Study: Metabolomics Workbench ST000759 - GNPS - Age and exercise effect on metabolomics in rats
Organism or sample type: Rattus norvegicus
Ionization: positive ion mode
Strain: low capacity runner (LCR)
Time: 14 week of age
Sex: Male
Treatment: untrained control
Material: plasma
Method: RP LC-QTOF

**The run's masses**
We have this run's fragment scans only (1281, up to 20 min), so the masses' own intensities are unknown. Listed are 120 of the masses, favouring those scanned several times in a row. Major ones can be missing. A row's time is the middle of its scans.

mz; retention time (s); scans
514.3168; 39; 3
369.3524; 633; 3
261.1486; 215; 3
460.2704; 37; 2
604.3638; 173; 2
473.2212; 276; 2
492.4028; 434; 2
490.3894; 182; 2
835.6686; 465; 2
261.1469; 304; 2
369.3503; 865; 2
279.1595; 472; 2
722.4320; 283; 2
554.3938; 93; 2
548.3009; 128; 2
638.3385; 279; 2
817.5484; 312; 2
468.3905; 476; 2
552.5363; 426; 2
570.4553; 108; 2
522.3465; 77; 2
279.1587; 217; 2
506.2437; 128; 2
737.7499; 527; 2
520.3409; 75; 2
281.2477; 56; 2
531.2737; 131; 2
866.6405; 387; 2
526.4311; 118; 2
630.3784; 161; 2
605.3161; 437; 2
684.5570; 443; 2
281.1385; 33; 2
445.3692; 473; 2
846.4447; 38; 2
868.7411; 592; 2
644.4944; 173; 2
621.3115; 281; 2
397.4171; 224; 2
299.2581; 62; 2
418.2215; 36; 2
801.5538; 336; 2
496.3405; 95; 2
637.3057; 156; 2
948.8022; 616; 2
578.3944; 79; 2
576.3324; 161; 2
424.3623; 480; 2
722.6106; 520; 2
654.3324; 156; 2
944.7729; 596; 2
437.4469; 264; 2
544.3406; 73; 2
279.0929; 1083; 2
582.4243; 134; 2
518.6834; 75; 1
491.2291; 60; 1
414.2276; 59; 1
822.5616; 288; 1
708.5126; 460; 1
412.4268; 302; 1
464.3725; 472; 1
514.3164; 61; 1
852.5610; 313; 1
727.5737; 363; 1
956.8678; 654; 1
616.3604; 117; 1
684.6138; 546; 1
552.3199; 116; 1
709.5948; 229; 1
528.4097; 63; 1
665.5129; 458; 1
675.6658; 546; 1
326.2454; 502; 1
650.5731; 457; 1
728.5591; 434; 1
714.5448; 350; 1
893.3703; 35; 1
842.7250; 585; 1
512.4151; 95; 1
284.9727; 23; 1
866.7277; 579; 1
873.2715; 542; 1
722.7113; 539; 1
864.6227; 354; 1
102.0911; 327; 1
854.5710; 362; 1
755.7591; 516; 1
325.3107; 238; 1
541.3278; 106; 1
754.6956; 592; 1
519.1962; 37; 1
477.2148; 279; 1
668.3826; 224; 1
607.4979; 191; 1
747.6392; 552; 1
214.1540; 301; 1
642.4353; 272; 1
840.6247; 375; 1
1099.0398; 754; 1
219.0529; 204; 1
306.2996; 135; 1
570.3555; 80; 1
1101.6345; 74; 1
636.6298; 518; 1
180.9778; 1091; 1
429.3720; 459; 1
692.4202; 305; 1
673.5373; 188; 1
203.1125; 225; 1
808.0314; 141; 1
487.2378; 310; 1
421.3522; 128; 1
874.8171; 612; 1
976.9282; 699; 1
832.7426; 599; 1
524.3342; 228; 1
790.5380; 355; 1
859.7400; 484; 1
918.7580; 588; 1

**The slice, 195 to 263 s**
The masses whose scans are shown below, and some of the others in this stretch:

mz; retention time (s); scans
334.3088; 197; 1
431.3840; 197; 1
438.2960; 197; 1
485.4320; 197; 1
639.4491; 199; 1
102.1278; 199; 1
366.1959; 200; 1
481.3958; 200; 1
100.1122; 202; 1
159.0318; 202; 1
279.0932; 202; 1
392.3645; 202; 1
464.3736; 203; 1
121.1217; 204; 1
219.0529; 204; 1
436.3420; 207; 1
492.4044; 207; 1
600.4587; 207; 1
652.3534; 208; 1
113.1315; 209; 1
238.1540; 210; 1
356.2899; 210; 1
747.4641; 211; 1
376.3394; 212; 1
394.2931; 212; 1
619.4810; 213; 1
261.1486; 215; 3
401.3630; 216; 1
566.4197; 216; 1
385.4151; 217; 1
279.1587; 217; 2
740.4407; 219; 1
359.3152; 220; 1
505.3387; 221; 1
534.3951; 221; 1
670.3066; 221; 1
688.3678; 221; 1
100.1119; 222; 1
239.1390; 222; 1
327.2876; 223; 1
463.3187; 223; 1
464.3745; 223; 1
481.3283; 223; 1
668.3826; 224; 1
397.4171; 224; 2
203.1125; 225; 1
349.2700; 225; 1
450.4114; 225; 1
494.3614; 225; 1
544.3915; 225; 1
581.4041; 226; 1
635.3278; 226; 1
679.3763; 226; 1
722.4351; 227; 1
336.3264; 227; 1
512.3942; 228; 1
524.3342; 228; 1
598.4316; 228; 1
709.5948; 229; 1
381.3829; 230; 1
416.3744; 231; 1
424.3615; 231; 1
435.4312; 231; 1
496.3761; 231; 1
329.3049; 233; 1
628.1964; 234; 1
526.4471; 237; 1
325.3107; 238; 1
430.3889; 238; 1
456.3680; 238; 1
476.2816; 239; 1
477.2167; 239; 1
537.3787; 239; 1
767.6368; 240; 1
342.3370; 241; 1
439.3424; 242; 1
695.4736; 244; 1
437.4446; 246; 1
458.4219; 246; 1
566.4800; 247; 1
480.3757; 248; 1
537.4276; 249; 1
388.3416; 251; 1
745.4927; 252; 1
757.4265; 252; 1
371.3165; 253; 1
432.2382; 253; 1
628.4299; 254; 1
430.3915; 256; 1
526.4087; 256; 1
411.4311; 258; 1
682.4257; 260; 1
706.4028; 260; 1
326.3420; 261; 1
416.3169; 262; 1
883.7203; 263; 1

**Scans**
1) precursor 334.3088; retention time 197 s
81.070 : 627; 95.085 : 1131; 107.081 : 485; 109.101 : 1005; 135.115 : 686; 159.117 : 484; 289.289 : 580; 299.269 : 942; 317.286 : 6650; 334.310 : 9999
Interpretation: Composition C22H40NO+; not identified further.

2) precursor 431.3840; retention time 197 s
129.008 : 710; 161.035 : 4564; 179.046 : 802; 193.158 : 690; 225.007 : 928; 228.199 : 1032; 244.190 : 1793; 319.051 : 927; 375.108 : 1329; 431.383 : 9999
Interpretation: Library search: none. No confident formula.

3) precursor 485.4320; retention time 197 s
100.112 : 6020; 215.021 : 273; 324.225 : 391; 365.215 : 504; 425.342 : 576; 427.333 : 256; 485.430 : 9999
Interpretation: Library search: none. Tentative formulas, best first: C28H57N2O4+, score 0.28. Small ions: 100.112 C6H14N+.

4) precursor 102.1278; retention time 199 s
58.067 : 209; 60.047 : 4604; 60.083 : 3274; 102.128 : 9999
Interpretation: Tentative composition C6H16N+.

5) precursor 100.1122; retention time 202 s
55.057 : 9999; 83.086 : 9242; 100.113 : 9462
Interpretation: Composition C6H14N+; not identified further.

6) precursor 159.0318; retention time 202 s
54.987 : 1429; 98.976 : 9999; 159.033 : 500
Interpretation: Likely inorganic or metal-containing ion.

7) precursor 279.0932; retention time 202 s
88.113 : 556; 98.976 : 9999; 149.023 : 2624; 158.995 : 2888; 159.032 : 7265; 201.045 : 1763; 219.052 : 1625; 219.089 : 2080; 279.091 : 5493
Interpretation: Likely metal adduct ion.

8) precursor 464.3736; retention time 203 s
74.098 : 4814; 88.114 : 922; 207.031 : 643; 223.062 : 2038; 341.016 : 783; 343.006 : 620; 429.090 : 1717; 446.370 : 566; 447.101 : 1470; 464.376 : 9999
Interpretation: Likely siloxane background ion.

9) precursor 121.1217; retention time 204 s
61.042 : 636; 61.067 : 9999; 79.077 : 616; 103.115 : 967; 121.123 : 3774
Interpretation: Tentative composition C6H17O2+. Some main peaks are unassigned, so the spectrum may be mixed.

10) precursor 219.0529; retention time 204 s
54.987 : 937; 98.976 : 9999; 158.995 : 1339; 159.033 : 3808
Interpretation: Likely metal adduct ion.

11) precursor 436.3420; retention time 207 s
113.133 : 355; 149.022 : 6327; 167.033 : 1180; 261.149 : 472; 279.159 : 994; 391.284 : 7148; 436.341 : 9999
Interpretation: Likely formula C26H42O4 ([M+NH4]+, ion C26H46NO4+). Class: Benzene and substituted derivatives.

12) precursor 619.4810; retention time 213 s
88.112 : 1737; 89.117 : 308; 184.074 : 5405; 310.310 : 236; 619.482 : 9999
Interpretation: Level 3: SM 28:1;O2 | C33H67N2O6P | [M+H]+.

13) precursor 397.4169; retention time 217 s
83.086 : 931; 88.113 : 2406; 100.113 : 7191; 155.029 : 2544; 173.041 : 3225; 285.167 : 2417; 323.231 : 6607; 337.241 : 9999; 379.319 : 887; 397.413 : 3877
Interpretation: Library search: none. No confident formula. Small ions: 100.113 C6H14N+, 88.113 C5H14N+, 83.086 C6H11+.

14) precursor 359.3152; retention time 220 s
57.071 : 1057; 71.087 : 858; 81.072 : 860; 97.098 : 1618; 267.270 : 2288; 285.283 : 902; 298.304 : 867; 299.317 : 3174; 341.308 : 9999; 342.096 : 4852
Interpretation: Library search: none. No confident formula. Small ions: 57.071 C4H9+.

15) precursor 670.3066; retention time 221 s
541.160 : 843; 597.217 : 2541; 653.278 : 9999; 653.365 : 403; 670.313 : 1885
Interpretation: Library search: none. Tentative formulas, best first: C27H48N3O16+, score 0.11. Neutral losses: NH3 to 653.278.

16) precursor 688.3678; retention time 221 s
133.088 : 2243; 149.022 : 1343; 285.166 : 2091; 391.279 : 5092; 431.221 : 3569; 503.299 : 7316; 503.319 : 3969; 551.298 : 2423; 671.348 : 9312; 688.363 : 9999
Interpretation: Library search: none. No confident formula.

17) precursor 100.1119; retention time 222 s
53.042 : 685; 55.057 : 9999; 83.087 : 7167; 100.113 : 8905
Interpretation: Tentative composition C6H14N+. This spectrum alone may not be enough to confirm it.

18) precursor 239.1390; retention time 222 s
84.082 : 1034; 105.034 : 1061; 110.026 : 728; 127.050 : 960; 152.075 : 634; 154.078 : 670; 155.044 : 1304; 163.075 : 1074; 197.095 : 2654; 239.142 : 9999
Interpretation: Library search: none. No confident formula. Small ions: 84.082 C5H10N+. Possible markers: 84.082 (lysine or pipecolate immonium).

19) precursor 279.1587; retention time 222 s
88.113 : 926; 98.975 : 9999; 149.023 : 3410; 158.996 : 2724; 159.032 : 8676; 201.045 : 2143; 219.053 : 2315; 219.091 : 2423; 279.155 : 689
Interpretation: Reads as calcium adduct ion (CaC10H27N2O4+).

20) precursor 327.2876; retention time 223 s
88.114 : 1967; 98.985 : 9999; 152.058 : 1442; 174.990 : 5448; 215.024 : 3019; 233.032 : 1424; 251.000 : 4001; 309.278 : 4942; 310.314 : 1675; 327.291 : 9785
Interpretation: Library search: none. No confident formula. Neutral losses: H2O to 309.278.

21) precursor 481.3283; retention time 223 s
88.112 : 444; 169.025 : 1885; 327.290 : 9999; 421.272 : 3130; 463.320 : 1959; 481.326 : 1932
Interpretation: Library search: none. Tentative formulas, best first: C26H45N2O6+, score 0.83. If right, neutral C26H44N2O6, [M+H]+. Neutral losses: H2O to 463.320.

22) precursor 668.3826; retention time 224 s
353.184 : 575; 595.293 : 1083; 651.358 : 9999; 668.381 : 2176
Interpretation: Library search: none. Tentative formulas, best first: C31H58NO14+, score 0.21; C41H51FN3O4+, score 0.09. Neutral losses: NH3 to 651.358.

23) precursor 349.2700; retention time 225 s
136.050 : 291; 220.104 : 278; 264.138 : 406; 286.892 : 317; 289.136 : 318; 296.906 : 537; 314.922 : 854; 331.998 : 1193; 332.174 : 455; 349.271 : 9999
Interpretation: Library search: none. No confident formula.

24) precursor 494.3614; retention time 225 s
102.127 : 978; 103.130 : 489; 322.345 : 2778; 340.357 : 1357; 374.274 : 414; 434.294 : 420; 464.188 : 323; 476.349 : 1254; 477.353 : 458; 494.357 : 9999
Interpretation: Probably LPE O-20:1, C25H52NO6P, as [M+H]+. This scan alone may not settle the call.

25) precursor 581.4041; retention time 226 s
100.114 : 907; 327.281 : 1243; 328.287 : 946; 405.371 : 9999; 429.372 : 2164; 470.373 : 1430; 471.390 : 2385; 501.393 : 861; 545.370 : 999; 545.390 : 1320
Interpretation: Tentative composition C33H57O8+. Another ion of the same compound would help confirm this.

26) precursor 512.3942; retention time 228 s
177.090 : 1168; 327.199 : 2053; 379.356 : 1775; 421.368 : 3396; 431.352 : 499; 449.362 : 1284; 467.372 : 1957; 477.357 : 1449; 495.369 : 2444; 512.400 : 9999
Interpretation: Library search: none. No confident formula. Neutral losses: NH3 to 495.369, H2O + NH3 to 477.357, CH3NO to 467.372.

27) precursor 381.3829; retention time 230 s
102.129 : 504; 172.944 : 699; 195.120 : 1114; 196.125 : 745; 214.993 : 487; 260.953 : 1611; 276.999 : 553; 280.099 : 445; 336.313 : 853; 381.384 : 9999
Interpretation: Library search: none. No confident formula. Small ions: 102.129 C6H16N+.

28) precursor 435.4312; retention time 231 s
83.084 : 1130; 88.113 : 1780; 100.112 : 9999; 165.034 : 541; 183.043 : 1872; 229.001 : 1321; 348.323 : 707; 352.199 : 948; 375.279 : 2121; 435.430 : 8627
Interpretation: Tentative composition C28H55N2O+. This scan alone may not settle the call.

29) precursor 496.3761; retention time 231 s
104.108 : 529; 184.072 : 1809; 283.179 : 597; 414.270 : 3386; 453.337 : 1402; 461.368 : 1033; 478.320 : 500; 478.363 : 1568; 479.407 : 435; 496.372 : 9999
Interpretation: Composition C25H55NO6P+; not identified further.

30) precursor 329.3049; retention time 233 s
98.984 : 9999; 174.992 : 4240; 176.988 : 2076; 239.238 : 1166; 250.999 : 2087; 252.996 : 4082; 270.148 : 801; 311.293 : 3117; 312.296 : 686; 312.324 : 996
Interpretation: Likely formula C20H40O3 ([M+H]+, ion C20H41O3+). Some main peaks are unassigned, so the spectrum may be mixed.

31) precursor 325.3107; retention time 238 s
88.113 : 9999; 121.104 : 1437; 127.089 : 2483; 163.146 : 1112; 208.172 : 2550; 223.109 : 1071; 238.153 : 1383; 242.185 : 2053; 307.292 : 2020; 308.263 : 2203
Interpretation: Tentative composition C21H41O2+. This scan alone may not settle the call.

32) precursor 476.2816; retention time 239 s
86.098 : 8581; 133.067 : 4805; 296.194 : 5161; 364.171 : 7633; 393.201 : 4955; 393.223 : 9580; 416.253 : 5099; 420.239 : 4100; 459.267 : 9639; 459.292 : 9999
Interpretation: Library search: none. No confident formula. Small ions: 86.098 C5H12N+. Possible markers: 86.098 (leucine or isoleucine immonium).

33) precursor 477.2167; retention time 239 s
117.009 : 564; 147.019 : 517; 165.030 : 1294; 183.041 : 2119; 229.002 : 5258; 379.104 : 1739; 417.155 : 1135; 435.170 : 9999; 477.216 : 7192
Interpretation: Tentative composition C22H39O7P2+. Class: Benzene and substituted derivatives.

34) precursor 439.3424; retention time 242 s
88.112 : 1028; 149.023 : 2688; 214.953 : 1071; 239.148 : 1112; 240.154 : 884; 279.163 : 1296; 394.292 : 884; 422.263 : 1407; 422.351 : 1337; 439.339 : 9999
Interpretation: Tentative composition C26H47O5+. This scan alone may not settle the call.

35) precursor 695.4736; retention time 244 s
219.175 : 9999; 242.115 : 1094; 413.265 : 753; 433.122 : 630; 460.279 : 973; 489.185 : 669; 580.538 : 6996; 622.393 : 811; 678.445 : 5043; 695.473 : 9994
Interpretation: Tentative composition C40H63N4O6+.

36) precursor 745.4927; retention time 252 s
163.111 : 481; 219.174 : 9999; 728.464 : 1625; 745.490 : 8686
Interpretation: Tentatively CC(C)(C)c1cc(Cn2c(=O)n(Cc3cc(C(C)(C)C)c(O)c(C(C)(C)C)c3)c(=O)n(Cc3cc(C(C)(C)C)c(O)c(C(C)(C)C)c3)c2=O)ccc1O (C44H61N3O6, [M+NH4]+). Class: Benzene and substituted derivatives.
Chance of each structure for C44H61N3O6 [M+NH4]+:
67% CC(C)(C)c1cc(Cn2c(=O)n(Cc3cc(C(C)(C)C)c(O)c(C(C)(C)C)c3)c(=O)n(Cc3cc(C(C)(C)C)c(O)c(C(C)(C)C)c3)c2=O)ccc1O
33% something else

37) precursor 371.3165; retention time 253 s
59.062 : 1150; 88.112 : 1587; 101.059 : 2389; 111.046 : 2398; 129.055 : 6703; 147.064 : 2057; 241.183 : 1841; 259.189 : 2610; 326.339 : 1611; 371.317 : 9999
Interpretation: Tentative composition C22H43O4+. This scan alone may not settle the call.

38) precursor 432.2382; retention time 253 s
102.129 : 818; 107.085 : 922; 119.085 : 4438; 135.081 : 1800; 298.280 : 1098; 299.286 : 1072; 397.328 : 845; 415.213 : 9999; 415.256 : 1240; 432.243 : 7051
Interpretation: Tentative composition C24H34NO6+. This spectrum alone may not be enough to confirm it.

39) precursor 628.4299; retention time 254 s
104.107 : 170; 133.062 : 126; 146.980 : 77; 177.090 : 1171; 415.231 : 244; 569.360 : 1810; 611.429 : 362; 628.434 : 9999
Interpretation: Probably LPC 24:1, C32H64NO7P, as [M+Na]+.

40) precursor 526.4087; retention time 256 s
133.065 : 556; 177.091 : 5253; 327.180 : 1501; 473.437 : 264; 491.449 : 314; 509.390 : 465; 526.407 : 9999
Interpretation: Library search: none. Tentative formulas, best first: C30H56NO6+, score 0.24.

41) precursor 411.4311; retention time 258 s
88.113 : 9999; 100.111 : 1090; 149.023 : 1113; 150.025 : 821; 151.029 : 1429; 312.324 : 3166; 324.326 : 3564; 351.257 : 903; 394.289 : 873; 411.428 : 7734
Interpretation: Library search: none. No confident formula. Small ions: 100.111 C6H14N+, 88.113 C5H14N+.

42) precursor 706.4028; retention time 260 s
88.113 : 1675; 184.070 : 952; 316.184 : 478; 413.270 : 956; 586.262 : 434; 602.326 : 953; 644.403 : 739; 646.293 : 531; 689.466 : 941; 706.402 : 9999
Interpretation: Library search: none. No confident formula. Small ions: 88.113 C5H14N+.

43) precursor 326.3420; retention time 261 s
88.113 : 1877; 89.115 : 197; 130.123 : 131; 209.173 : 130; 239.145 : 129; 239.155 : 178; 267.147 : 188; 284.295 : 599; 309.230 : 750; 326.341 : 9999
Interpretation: Likely formula C21H43NO ([M+H]+, ion C21H44NO+).

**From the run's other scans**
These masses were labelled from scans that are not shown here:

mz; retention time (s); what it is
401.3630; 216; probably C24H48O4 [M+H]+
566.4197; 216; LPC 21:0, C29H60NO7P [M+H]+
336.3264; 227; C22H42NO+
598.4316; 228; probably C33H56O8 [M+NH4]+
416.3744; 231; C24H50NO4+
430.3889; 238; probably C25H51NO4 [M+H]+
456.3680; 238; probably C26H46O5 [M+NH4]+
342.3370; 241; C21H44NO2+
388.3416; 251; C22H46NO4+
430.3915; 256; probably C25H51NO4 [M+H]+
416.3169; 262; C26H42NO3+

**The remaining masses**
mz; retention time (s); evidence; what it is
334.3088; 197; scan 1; C22H40NO+
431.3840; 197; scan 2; no label
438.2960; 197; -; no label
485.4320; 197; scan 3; no label
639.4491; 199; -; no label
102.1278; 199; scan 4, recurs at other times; tentatively C6H16N+ (perhaps background, or a peak's tail)
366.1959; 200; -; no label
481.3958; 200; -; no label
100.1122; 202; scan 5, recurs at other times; probably C6H14N+ (perhaps background, or a peak's tail)
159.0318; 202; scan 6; probably an inorganic or metal-containing ion
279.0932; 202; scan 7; probably a metal adduct ion
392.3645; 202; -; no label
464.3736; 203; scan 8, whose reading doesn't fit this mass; no label
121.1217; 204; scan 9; tentatively C6H17O2+ (the spectrum may be mixed)
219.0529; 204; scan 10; probably a metal adduct ion
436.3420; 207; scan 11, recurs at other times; probably C26H42O4 [M+NH4]+ (perhaps background, or a peak's tail)
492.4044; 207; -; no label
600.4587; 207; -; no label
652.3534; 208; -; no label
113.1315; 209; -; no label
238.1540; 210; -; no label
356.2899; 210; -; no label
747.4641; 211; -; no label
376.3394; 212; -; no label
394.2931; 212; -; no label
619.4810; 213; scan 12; SM 28:1;O2, C33H67N2O6P [M+H]+
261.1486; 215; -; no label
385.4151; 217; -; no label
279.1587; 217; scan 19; probably a calcium adduct ion
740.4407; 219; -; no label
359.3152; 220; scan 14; no label
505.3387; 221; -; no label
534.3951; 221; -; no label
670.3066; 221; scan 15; no label
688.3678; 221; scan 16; no label
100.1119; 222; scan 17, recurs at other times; tentatively C6H14N+ (perhaps background, or a peak's tail)
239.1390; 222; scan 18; no label
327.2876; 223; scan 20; no label
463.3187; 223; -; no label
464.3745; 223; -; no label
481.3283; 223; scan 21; no label
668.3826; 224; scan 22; no label
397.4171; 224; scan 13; no label
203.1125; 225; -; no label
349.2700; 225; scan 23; no label
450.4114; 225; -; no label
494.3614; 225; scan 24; likely LPE O-20:1, C25H52NO6P [M+H]+
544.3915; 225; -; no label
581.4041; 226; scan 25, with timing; probably [M+H]+ of the molecule that gives 598.4316 (C33H56O8)
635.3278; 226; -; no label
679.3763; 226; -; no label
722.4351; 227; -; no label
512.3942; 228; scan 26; no label
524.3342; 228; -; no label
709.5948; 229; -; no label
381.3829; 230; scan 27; no label
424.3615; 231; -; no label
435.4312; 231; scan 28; tentatively C28H55N2O+
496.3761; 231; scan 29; probably C25H55NO6P+
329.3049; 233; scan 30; probably C20H40O3 [M+H]+ (the spectrum may be mixed)
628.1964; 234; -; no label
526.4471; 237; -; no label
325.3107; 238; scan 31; tentatively C21H41O2+
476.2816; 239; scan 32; no label
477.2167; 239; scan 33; tentatively C22H39O7P2+
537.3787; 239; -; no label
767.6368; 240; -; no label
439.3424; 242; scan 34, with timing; probably [M+H]+ of the molecule that gives 456.3680 (C26H46O5)
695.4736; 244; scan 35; tentatively C40H63N4O6+
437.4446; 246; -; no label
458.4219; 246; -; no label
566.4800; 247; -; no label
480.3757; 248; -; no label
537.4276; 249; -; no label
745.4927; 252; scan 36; tentatively CC(C)(C)c1cc(Cn2c(=O)n(Cc3cc(C(C)(C)C)c(O)c(C(C)(C)C)c3)c(=O)n(Cc3cc(C(C)(C)C)c(O)c(C(C)(C)C)c3)c2=O)ccc1O, C44H61N3O6 [M+NH4]+, usually a lab contaminant
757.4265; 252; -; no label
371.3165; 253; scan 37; tentatively C22H43O4+
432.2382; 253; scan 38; tentatively C24H34NO6+
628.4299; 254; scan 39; likely LPC 24:1, C32H64NO7P [M+Na]+
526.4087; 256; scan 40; no label
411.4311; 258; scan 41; no label
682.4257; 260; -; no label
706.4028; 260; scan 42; no label
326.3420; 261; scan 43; probably C21H43NO [M+H]+
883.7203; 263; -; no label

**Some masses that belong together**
- At 228 s, 2 masses probably come from one molecule, C33H56O8: 598.4316 [M+NH4]+ and 581.4041 [M+H]+.
- At 238 s, 2 masses probably come from one molecule, C26H46O5: 456.3680 [M+NH4]+ and 439.3424 [M+H]+.